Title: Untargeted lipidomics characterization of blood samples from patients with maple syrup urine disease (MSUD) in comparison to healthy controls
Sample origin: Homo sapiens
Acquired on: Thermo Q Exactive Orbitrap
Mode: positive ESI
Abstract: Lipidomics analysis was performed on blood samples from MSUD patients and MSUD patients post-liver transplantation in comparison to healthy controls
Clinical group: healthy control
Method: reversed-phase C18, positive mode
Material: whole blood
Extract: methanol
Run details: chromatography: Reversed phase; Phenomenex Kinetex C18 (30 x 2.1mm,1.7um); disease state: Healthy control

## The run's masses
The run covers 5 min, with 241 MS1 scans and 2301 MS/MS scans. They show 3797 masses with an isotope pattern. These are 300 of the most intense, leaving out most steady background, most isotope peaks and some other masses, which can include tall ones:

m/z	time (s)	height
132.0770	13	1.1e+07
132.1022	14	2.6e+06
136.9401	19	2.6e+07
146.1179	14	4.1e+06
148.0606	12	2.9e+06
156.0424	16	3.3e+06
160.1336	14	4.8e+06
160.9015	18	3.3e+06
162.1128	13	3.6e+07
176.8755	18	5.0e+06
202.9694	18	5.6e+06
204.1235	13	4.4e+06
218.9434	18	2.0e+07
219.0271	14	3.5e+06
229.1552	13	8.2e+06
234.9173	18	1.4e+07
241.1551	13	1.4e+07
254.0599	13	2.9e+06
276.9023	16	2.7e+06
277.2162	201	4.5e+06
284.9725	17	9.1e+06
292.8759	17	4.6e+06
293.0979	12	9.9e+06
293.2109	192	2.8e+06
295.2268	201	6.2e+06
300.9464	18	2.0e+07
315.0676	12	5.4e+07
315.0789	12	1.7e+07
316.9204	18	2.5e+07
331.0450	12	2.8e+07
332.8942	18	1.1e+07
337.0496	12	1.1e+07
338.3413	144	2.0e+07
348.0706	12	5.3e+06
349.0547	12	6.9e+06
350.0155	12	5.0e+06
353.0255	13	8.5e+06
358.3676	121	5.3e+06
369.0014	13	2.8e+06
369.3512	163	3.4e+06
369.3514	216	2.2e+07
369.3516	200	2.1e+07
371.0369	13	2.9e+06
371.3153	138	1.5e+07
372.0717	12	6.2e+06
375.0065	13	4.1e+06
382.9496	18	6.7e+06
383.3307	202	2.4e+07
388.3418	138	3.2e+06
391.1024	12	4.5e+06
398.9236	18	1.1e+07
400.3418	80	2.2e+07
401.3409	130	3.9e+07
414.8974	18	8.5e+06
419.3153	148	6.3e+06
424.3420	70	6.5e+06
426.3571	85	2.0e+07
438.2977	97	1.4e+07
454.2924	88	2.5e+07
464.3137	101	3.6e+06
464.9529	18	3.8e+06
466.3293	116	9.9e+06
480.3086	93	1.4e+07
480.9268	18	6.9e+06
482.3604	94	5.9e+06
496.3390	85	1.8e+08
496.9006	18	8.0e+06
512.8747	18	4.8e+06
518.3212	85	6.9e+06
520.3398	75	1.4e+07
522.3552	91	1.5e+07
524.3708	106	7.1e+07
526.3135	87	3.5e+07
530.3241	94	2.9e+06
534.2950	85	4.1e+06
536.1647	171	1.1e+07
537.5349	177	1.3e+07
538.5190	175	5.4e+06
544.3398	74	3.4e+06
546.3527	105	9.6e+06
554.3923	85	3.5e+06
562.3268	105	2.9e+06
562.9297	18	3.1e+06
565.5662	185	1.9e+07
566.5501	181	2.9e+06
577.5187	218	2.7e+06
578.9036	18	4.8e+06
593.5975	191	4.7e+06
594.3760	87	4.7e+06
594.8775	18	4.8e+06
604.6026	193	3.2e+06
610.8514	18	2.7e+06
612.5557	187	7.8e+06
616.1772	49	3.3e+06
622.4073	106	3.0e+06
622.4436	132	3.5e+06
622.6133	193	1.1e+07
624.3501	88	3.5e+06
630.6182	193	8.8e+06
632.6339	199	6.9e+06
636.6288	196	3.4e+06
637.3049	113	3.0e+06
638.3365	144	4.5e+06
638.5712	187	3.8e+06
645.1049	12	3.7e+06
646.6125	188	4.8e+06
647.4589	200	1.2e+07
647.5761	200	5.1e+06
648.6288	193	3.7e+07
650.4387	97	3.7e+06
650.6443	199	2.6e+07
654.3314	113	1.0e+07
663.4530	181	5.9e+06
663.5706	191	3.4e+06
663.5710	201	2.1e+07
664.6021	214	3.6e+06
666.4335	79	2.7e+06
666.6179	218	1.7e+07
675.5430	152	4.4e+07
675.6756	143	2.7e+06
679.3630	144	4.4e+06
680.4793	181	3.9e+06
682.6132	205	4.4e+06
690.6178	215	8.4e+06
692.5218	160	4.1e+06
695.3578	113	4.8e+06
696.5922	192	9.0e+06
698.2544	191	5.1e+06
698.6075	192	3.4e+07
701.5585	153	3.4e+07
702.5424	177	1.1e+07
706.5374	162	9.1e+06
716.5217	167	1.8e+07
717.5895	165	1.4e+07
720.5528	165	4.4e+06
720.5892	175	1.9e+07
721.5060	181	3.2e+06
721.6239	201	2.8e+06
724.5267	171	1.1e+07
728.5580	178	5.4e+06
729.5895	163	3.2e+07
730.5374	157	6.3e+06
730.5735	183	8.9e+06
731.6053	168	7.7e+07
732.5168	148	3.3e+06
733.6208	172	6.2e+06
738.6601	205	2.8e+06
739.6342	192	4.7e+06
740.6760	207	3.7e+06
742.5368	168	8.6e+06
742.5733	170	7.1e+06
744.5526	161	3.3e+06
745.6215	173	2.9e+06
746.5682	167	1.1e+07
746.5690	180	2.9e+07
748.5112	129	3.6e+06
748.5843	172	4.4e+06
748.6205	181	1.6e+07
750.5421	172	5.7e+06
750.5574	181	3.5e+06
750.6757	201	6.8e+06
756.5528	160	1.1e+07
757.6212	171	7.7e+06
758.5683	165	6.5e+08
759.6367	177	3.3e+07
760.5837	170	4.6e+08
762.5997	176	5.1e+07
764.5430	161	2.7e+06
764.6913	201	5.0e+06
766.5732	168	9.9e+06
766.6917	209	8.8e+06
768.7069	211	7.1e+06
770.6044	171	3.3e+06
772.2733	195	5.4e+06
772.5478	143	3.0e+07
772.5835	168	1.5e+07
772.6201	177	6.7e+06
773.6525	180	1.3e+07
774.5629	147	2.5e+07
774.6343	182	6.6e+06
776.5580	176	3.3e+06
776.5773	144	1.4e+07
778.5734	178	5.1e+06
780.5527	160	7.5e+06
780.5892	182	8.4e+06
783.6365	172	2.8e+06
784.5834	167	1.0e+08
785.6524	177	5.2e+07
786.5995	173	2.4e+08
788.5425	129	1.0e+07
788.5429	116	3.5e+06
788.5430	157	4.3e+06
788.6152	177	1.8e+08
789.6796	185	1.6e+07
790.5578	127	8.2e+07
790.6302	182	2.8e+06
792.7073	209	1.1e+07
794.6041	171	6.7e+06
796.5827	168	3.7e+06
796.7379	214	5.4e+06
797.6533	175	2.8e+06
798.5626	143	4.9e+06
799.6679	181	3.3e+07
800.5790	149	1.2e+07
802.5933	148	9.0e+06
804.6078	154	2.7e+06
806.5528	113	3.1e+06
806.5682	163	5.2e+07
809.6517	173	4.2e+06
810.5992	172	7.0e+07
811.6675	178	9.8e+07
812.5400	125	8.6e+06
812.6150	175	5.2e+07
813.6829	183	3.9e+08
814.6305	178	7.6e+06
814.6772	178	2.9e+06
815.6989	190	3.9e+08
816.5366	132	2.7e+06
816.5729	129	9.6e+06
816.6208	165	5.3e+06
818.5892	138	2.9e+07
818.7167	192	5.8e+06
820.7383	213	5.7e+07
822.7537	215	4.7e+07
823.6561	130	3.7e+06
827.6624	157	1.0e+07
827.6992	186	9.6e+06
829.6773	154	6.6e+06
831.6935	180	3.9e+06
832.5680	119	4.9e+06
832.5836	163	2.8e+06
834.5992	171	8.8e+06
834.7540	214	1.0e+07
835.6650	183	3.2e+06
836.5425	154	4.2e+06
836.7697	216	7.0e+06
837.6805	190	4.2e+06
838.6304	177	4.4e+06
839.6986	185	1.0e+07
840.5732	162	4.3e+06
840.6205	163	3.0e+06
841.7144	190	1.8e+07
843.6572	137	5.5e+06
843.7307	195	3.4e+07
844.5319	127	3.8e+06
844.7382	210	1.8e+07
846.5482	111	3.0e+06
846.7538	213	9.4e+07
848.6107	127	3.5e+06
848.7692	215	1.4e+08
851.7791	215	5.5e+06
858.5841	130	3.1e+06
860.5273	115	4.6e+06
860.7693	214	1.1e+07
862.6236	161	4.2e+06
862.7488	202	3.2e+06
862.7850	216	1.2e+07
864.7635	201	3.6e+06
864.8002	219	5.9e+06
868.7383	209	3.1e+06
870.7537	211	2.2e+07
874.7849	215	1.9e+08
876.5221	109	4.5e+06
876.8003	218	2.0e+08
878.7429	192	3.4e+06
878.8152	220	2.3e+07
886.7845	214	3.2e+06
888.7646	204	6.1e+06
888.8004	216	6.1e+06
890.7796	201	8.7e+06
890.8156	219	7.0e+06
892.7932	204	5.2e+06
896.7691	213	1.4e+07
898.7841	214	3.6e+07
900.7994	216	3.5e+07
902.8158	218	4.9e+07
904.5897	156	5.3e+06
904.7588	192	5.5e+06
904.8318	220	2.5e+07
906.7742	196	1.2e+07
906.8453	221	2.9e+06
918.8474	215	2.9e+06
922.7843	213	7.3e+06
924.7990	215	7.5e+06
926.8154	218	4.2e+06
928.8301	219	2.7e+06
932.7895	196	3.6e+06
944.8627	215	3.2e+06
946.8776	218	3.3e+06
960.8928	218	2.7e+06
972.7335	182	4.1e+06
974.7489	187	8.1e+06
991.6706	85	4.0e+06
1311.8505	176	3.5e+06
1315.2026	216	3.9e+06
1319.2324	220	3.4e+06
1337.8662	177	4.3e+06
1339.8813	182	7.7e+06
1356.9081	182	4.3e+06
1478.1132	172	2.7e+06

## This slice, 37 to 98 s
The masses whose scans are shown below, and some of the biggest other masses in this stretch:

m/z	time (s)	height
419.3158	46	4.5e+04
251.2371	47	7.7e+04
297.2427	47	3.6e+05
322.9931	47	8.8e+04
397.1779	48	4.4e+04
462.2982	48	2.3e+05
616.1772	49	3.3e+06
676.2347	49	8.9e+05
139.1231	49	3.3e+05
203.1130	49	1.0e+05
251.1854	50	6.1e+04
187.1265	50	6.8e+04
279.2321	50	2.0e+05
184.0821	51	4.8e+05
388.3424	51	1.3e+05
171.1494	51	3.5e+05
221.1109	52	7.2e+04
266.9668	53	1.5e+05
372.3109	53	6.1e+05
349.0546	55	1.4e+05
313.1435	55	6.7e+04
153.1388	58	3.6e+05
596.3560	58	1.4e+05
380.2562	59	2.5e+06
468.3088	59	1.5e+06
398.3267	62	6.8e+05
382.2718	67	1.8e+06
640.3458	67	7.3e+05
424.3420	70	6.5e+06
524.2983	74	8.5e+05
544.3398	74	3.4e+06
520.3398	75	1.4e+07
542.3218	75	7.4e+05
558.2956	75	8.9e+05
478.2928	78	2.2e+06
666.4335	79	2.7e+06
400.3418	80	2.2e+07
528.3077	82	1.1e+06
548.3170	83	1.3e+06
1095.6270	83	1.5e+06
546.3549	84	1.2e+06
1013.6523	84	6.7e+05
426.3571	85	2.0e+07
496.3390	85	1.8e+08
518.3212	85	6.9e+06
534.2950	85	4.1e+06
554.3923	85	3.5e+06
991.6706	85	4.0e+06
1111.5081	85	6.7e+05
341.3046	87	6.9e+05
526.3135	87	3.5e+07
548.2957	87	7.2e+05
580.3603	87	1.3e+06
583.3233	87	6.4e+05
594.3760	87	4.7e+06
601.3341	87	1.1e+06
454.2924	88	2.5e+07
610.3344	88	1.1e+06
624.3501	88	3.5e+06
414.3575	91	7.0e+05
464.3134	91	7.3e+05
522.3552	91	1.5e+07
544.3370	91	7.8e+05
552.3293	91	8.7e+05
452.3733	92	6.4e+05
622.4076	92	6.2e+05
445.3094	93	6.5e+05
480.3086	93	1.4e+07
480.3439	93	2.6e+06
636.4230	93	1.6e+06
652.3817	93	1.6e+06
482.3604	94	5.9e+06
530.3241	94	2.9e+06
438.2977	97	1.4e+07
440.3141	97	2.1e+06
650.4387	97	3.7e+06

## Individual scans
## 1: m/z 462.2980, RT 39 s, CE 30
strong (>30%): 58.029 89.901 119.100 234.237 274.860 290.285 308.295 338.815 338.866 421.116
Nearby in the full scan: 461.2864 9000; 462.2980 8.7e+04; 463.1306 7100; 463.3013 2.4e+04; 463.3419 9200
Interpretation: Ion formula probably C23H45NO6P+. Some main peaks are unassigned, so the spectrum may be mixed.

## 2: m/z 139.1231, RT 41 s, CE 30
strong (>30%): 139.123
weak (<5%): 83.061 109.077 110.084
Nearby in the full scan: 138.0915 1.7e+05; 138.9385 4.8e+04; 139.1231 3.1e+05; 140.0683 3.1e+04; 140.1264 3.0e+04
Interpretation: Likely formula C8H14N2 ([M+H]+, ion C8H15N2+).
Annotated peaks: 83.061 = C4H7N2+ loss of C4H8; 109.077 = C6H9N2+ loss of C2H6; 139.123 = precursor

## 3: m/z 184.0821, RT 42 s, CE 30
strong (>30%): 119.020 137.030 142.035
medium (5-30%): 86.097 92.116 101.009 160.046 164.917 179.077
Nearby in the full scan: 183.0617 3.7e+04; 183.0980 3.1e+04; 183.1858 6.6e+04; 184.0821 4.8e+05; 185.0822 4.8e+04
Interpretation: Probably not a sample metabolite as such: magnesium adduct ion, MgC7H14NO3+.

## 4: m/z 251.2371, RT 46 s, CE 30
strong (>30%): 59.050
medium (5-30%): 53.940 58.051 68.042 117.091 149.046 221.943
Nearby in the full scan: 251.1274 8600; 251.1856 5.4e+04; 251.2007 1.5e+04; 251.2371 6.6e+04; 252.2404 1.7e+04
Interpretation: Ion formula probably C17H31O+. This scan alone may not settle the call. The spectrum may be mixed.
Possible structures for C17H30O [M+H]+ (probability): CCC(O)C1C2CCC3C2C(C)(C)CCCC31C (12%); CC(C)(O)C1CCCC2C3CCCCC3CCC21 (5%); 1,3-bis(2,3-dimethylcyclopentyl)propan-2-one, CC1CCC(CC(=O)CC2CCC(C)C2C)C1C (3%); none of these (80%)
Annotated peaks: 59.050 = C3H7O+

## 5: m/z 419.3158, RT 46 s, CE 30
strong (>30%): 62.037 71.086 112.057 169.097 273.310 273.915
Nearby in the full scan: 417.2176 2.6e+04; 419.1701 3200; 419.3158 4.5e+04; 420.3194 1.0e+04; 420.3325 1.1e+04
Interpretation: Ion formula probably C26H43O4+. Some main peaks are unassigned, so the spectrum may be mixed.

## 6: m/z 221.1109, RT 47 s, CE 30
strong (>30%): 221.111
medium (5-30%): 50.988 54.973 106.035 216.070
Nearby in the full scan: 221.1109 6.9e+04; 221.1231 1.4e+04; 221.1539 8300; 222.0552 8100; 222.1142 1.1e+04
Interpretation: Ion formula probably C12H17N2S+. This scan alone may not settle the call.

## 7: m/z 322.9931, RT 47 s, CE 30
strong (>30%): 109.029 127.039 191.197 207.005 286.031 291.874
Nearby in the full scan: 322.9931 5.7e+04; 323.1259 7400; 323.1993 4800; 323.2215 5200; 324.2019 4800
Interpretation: The ion is C6H13O11P2+. Some main peaks are unassigned, so the spectrum may be mixed.

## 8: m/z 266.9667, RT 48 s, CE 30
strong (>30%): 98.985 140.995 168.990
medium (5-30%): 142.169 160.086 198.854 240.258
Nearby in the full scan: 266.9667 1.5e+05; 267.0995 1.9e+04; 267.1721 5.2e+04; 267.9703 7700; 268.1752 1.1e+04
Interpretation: Ion formula probably C3H9O10P2+. This scan alone may not settle the call.
Annotated peaks: 98.985 = H4O4P+; 140.995 = C2H6O5P+

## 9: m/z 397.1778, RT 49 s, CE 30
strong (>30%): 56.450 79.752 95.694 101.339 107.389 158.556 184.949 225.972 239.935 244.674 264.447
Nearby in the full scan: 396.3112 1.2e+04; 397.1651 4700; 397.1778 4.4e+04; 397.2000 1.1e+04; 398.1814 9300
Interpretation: The ion is C22H30KO4+. This ion alone may not settle the call. Some main peaks are unassigned, so the spectrum may be mixed.

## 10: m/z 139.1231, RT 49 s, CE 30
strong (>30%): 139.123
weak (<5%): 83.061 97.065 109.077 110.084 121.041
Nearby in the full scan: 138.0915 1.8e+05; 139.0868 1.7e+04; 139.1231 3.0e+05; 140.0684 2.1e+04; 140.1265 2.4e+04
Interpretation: The ion is C8H15N2+.
Annotated peaks: 83.061 = C4H7N2+ loss of C4H8; 109.077 = C6H9N2+ loss of C2H6; 139.123 = precursor

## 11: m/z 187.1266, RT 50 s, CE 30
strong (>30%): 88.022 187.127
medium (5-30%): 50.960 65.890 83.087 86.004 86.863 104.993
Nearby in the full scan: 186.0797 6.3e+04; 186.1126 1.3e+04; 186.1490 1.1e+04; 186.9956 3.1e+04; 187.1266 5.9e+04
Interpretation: Likely 3-cyclohexyl-1,1-dimethylthiourea, CN(C)C(=S)NC1CCCCC1 (C9H18N2S, [M+H]+). This scan alone may not settle the call. The spectrum may be mixed.
Possible structures for C9H18N2S [M+H]+ (probability): 3-cyclohexyl-1,1-dimethylthiourea, CN(C)C(=S)NC1CCCCC1 (73%); none of these (27%)
Annotated peaks: 83.087 = C6H11+ (*C1CCCCC1); 88.022 = C3H6NS+ loss of C6H13N; 187.127 = precursor

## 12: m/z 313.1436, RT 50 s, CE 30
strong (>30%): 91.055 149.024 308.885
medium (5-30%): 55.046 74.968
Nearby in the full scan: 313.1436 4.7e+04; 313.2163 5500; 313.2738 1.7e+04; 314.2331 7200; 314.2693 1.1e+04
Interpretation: Likely Benzyl butyl phthalate, CCCCOC(=O)c1ccccc1C(=O)OCc1ccccc1 or a close isomer (C19H20O4, [M+H]+). Likely class: Benzene and substituted derivatives.
Annotated peaks: 91.055 = C7H7+; 149.024 = C8H5O3+

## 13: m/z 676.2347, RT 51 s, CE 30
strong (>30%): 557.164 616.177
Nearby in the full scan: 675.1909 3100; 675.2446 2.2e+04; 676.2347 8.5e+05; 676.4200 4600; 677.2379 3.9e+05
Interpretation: Candidate ion formulas, none certain: C43H34NO7+, score 0.15.

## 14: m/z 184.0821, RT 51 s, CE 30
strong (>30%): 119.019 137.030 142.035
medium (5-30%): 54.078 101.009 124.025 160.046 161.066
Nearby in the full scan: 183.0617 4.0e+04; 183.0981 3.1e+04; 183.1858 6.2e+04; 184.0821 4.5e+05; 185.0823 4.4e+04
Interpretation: Probably not a sample metabolite as such: magnesium adduct ion, MgC7H14NO3+.

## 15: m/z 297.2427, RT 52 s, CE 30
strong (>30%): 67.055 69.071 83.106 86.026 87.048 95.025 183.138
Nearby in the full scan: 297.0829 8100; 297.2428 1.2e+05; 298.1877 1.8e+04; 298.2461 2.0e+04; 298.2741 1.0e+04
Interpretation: Ion formula probably C18H33O3+.
Annotated peaks: 67.055 = C5H7+; 69.071 = C5H9+; 183.138 = C11H19O2+

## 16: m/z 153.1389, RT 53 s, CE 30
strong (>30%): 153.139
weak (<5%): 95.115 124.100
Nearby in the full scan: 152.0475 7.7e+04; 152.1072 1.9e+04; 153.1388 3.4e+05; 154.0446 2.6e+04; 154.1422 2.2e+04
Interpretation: The ion is C9H17N2+. This scan alone may not settle the call.

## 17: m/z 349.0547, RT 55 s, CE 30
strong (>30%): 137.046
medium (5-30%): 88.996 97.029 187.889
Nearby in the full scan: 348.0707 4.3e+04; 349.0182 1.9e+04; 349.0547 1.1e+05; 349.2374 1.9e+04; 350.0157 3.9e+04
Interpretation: Tentatively Inosine-5'-monophosphate, O=c1nc[nH]c2c1ncn2C1OC(COP(=O)(O)O)C(O)C1O (C10H13N4O8P, [M+H]+).
Possible structures for C10H13N4O8P [M+H]+ (probability): Inosine-5'-monophosphate, O=c1nc[nH]c2c1ncn2C1OC(COP(=O)(O)O)C(O)C1O (52%); O=P(O)(O)OCC1OC(n2cnc3nc(O)ncc32)C(O)C1O (4%); Inosine 2'-phosphate, O=c1nc[nH]c2c1ncn2C1OC(CO)C(O)C1OP(=O)(O)O (3%); none of these (41%)
Annotated peaks: 97.029 = C5H5O2+

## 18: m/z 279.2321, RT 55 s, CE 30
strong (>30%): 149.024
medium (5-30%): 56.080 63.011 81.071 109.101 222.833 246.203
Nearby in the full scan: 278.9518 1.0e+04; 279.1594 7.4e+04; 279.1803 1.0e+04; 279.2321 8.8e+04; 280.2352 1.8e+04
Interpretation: The ion is C18H31O2+. This scan alone may not settle the call. Some main peaks are unassigned, so the spectrum may be mixed. The spectrum may be mixed.

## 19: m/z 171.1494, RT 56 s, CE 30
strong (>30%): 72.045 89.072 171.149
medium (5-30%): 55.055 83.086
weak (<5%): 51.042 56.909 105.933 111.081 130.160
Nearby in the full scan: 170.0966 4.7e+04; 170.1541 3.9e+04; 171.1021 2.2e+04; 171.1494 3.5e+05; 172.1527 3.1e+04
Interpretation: Likely formula C9H18N2O ([M+H]+, ion C9H19N2O+).
Possible structures for C9H18N2O [M+H]+ (probability): 3-Cyclohexyl-1,1-dimethylurea, CN(C)C(=O)NC1CCCCC1 (28%); none of these (72%)
Annotated peaks: 55.055 = C4H7+; 72.045 = C3H6NO+ loss of C6H13N; 83.086 = C6H11+ loss of C3H8N2O; 89.072 = C3H9N2O+ loss of C6H10; 111.081 = C7H11O+ loss of C2H8N2; 171.149 = precursor

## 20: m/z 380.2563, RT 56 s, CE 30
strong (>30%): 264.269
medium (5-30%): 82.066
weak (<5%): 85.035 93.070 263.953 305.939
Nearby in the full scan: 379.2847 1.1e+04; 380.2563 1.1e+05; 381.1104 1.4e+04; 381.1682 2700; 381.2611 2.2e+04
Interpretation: The ion is C18H39NO5P+. This scan alone may not settle the call. Some main peaks are unassigned, so the spectrum may be mixed.

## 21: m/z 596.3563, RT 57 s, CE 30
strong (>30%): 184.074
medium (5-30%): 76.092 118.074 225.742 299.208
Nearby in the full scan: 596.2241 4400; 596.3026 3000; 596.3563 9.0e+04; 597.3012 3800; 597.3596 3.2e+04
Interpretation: Tentatively the lipid PC 20:1;O2 (C28H54NO10P, [M+H]+).
Annotated peaks: 184.074 = C5H15NO4P+

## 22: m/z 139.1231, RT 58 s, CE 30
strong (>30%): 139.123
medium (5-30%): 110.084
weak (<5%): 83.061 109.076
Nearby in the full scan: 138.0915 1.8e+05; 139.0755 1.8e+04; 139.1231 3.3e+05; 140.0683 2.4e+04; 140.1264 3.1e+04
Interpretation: Likely formula C8H14N2 ([M+H]+, ion C8H15N2+).
Annotated peaks: 83.061 = C4H7N2+ loss of C4H8; 109.076 = C6H9N2+ loss of C2H6; 139.123 = precursor

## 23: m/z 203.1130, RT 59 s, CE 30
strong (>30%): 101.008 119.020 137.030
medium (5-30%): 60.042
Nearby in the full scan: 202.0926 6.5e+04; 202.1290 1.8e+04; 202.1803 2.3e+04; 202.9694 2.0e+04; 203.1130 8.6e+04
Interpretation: Probably not a sample metabolite as such: magnesium adduct ion, MgC8H19O4+.

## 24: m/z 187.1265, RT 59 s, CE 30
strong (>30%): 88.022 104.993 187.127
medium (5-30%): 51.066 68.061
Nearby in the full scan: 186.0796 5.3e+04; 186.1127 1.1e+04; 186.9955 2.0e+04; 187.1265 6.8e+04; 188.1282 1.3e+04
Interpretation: Tentatively 3-cyclohexyl-1,1-dimethylthiourea, CN(C)C(=S)NC1CCCCC1 (C9H18N2S, [M+H]+). This scan alone may not settle the call.
Possible structures for C9H18N2S [M+H]+ (probability): 3-cyclohexyl-1,1-dimethylthiourea, CN(C)C(=S)NC1CCCCC1 (66%); none of these (34%)
Annotated peaks: 88.022 = C3H6NS+ loss of C6H13N; 187.127 = precursor

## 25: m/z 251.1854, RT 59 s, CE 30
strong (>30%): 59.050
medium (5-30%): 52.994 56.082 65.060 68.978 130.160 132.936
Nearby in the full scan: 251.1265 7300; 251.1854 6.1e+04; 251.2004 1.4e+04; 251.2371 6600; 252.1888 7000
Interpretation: Tentatively Tetrapropylene glycol, CC(O)COC(C)COC(C)COC(C)CO (C12H26O5, [M+H]+). Likely class: Organooxygen compounds. This scan alone may not settle the call.
Possible structures for C12H26O5 [M+H]+ (probability): Tetrapropylene glycol, CC(O)COC(C)COC(C)COC(C)CO (63%); CC(O)COC(C)COCC(C)OCC(C)O (5%); none of these (32%)
Annotated peaks: 59.050 = C3H7O+

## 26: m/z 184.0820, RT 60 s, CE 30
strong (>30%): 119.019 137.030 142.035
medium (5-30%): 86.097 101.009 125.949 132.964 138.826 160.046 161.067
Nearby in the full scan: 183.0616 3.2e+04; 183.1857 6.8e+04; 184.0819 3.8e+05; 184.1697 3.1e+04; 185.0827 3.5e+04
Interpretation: Probably not a sample metabolite as such: magnesium adduct ion, MgC7H14NO3+.

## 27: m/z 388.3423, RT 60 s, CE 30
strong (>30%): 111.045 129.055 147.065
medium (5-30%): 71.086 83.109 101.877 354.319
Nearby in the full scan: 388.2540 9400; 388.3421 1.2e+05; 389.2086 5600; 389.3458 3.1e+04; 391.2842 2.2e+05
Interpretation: Likely formula C22H42O4 ([M+NH4]+, ion C22H46NO4+). Likely class: Fatty Acyls. This scan alone may not settle the call.
Annotated peaks: 71.086 = C5H11+; 111.045 = C6H7O2+; 129.055 = C6H9O3+; 147.065 = C6H11O4+

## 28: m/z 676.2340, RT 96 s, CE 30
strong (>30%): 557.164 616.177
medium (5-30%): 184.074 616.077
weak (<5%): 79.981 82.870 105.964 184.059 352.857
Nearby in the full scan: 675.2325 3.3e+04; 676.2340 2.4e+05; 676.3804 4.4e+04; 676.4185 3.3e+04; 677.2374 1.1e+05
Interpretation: Candidate ion formulas, none certain: C27H44NNaO15P+, score 0.28.

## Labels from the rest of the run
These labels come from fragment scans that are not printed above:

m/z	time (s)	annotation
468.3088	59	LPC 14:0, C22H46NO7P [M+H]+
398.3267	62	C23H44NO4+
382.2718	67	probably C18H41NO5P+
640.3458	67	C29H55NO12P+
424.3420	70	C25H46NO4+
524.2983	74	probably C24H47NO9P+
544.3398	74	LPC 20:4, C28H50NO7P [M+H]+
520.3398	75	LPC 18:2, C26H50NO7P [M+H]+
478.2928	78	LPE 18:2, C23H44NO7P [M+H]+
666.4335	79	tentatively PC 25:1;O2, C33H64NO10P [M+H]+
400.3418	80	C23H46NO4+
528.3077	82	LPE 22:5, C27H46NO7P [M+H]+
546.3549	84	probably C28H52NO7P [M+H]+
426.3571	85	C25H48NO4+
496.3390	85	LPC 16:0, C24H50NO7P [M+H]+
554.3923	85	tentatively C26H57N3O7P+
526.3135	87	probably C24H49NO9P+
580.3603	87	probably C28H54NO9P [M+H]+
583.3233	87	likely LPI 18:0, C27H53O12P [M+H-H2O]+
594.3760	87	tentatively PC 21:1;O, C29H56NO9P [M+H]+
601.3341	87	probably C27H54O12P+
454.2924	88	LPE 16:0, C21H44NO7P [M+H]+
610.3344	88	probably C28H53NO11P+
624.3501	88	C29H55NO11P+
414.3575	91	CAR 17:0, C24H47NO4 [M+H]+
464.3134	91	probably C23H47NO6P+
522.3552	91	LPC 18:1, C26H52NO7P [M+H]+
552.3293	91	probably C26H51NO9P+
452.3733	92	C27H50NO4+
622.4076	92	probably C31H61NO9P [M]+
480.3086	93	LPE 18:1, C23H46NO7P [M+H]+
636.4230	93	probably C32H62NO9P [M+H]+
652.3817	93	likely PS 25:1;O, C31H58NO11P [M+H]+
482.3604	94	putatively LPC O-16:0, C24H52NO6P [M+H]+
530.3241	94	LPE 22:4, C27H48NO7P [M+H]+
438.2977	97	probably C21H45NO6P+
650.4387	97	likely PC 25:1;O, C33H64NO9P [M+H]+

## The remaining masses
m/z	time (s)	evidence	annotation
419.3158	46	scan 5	tentatively C26H43O4+ (the spectrum may be mixed)
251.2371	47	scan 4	tentatively C17H31O+ (the spectrum may be mixed)
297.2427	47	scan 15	tentatively C18H33O3+
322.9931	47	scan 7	probably C6H13O11P2+ (the spectrum may be mixed)
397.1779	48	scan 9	probably C22H30KO4+ (the spectrum may be mixed)
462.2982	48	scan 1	tentatively C23H45NO6P+ (the spectrum may be mixed)
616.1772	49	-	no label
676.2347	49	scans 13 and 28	no label
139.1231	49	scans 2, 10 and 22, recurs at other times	probably C8H14N2 [M+H]+ (perhaps background, or a peak's tail)
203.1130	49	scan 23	probably a magnesium adduct ion
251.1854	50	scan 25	tentatively Tetrapropylene glycol, C12H26O5 [M+H]+, usually a lab contaminant
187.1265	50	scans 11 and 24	likely 3-cyclohexyl-1,1-dimethylthiourea, C9H18N2S [M+H]+ (the spectrum may be mixed)
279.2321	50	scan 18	probably C18H31O2+ (the spectrum may be mixed)
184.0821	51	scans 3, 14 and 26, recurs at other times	probably a magnesium adduct ion (perhaps background, or a peak's tail)
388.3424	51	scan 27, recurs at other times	probably C22H42O4 [M+NH4]+ (perhaps background, or a peak's tail)
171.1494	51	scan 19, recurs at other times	probably C9H18N2O [M+H]+ (perhaps background, or a peak's tail)
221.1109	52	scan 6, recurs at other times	tentatively C12H17N2S+ (perhaps background, or a peak's tail)
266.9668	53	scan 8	tentatively C3H9O10P2+
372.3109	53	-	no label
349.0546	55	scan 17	tentatively Inosine-5'-monophosphate, C10H13N4O8P [M+H]+
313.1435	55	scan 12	likely Benzyl butyl phthalate or an isomer, C19H20O4 [M+H]+, usually a lab contaminant
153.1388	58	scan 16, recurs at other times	probably C9H17N2+ (perhaps background, or a peak's tail)
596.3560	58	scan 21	tentatively PC 20:1;O2, C28H54NO10P [M+H]+
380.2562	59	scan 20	probably C18H39NO5P+ (the spectrum may be mixed)
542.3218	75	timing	probably [M+Na]+ of the molecule that gives 520.3398 (LPC 18:2)
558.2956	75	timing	probably [M+K]+ of the molecule that gives 520.3398 (LPC 18:2)
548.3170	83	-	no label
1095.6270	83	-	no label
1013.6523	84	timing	probably [2M+Na]+ of the molecule that gives 496.3390 (LPC 16:0)
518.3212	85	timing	probably [M+Na]+ of the molecule that gives 496.3390 (LPC 16:0)
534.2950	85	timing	probably [M+K]+ of the molecule that gives 496.3390 (LPC 16:0)
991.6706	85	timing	probably [2M+H]+ of the molecule that gives 496.3390 (LPC 16:0)
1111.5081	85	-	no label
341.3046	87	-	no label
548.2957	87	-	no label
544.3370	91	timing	probably [M+Na]+ of the molecule that gives 522.3552 (LPC 18:1)
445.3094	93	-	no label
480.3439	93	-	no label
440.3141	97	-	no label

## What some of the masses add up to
- At 75 s, 3 masses probably come from one molecule, LPC 18:2 (C26H50NO7P): 520.3398 [M+H]+, 542.3218 [M+Na]+ and 558.2956 [M+K]+.
- At 85 s, 5 masses probably come from one molecule, LPC 16:0 (C24H50NO7P): 496.3390 [M+H]+, 518.3212 [M+Na]+, 534.2950 [M+K]+, 991.6706 [2M+H]+ and 1013.6523 [2M+Na]+.
- At 91 s, 2 masses probably come from one molecule, LPC 18:1 (C26H52NO7P): 522.3552 [M+H]+ and 544.3370 [M+Na]+.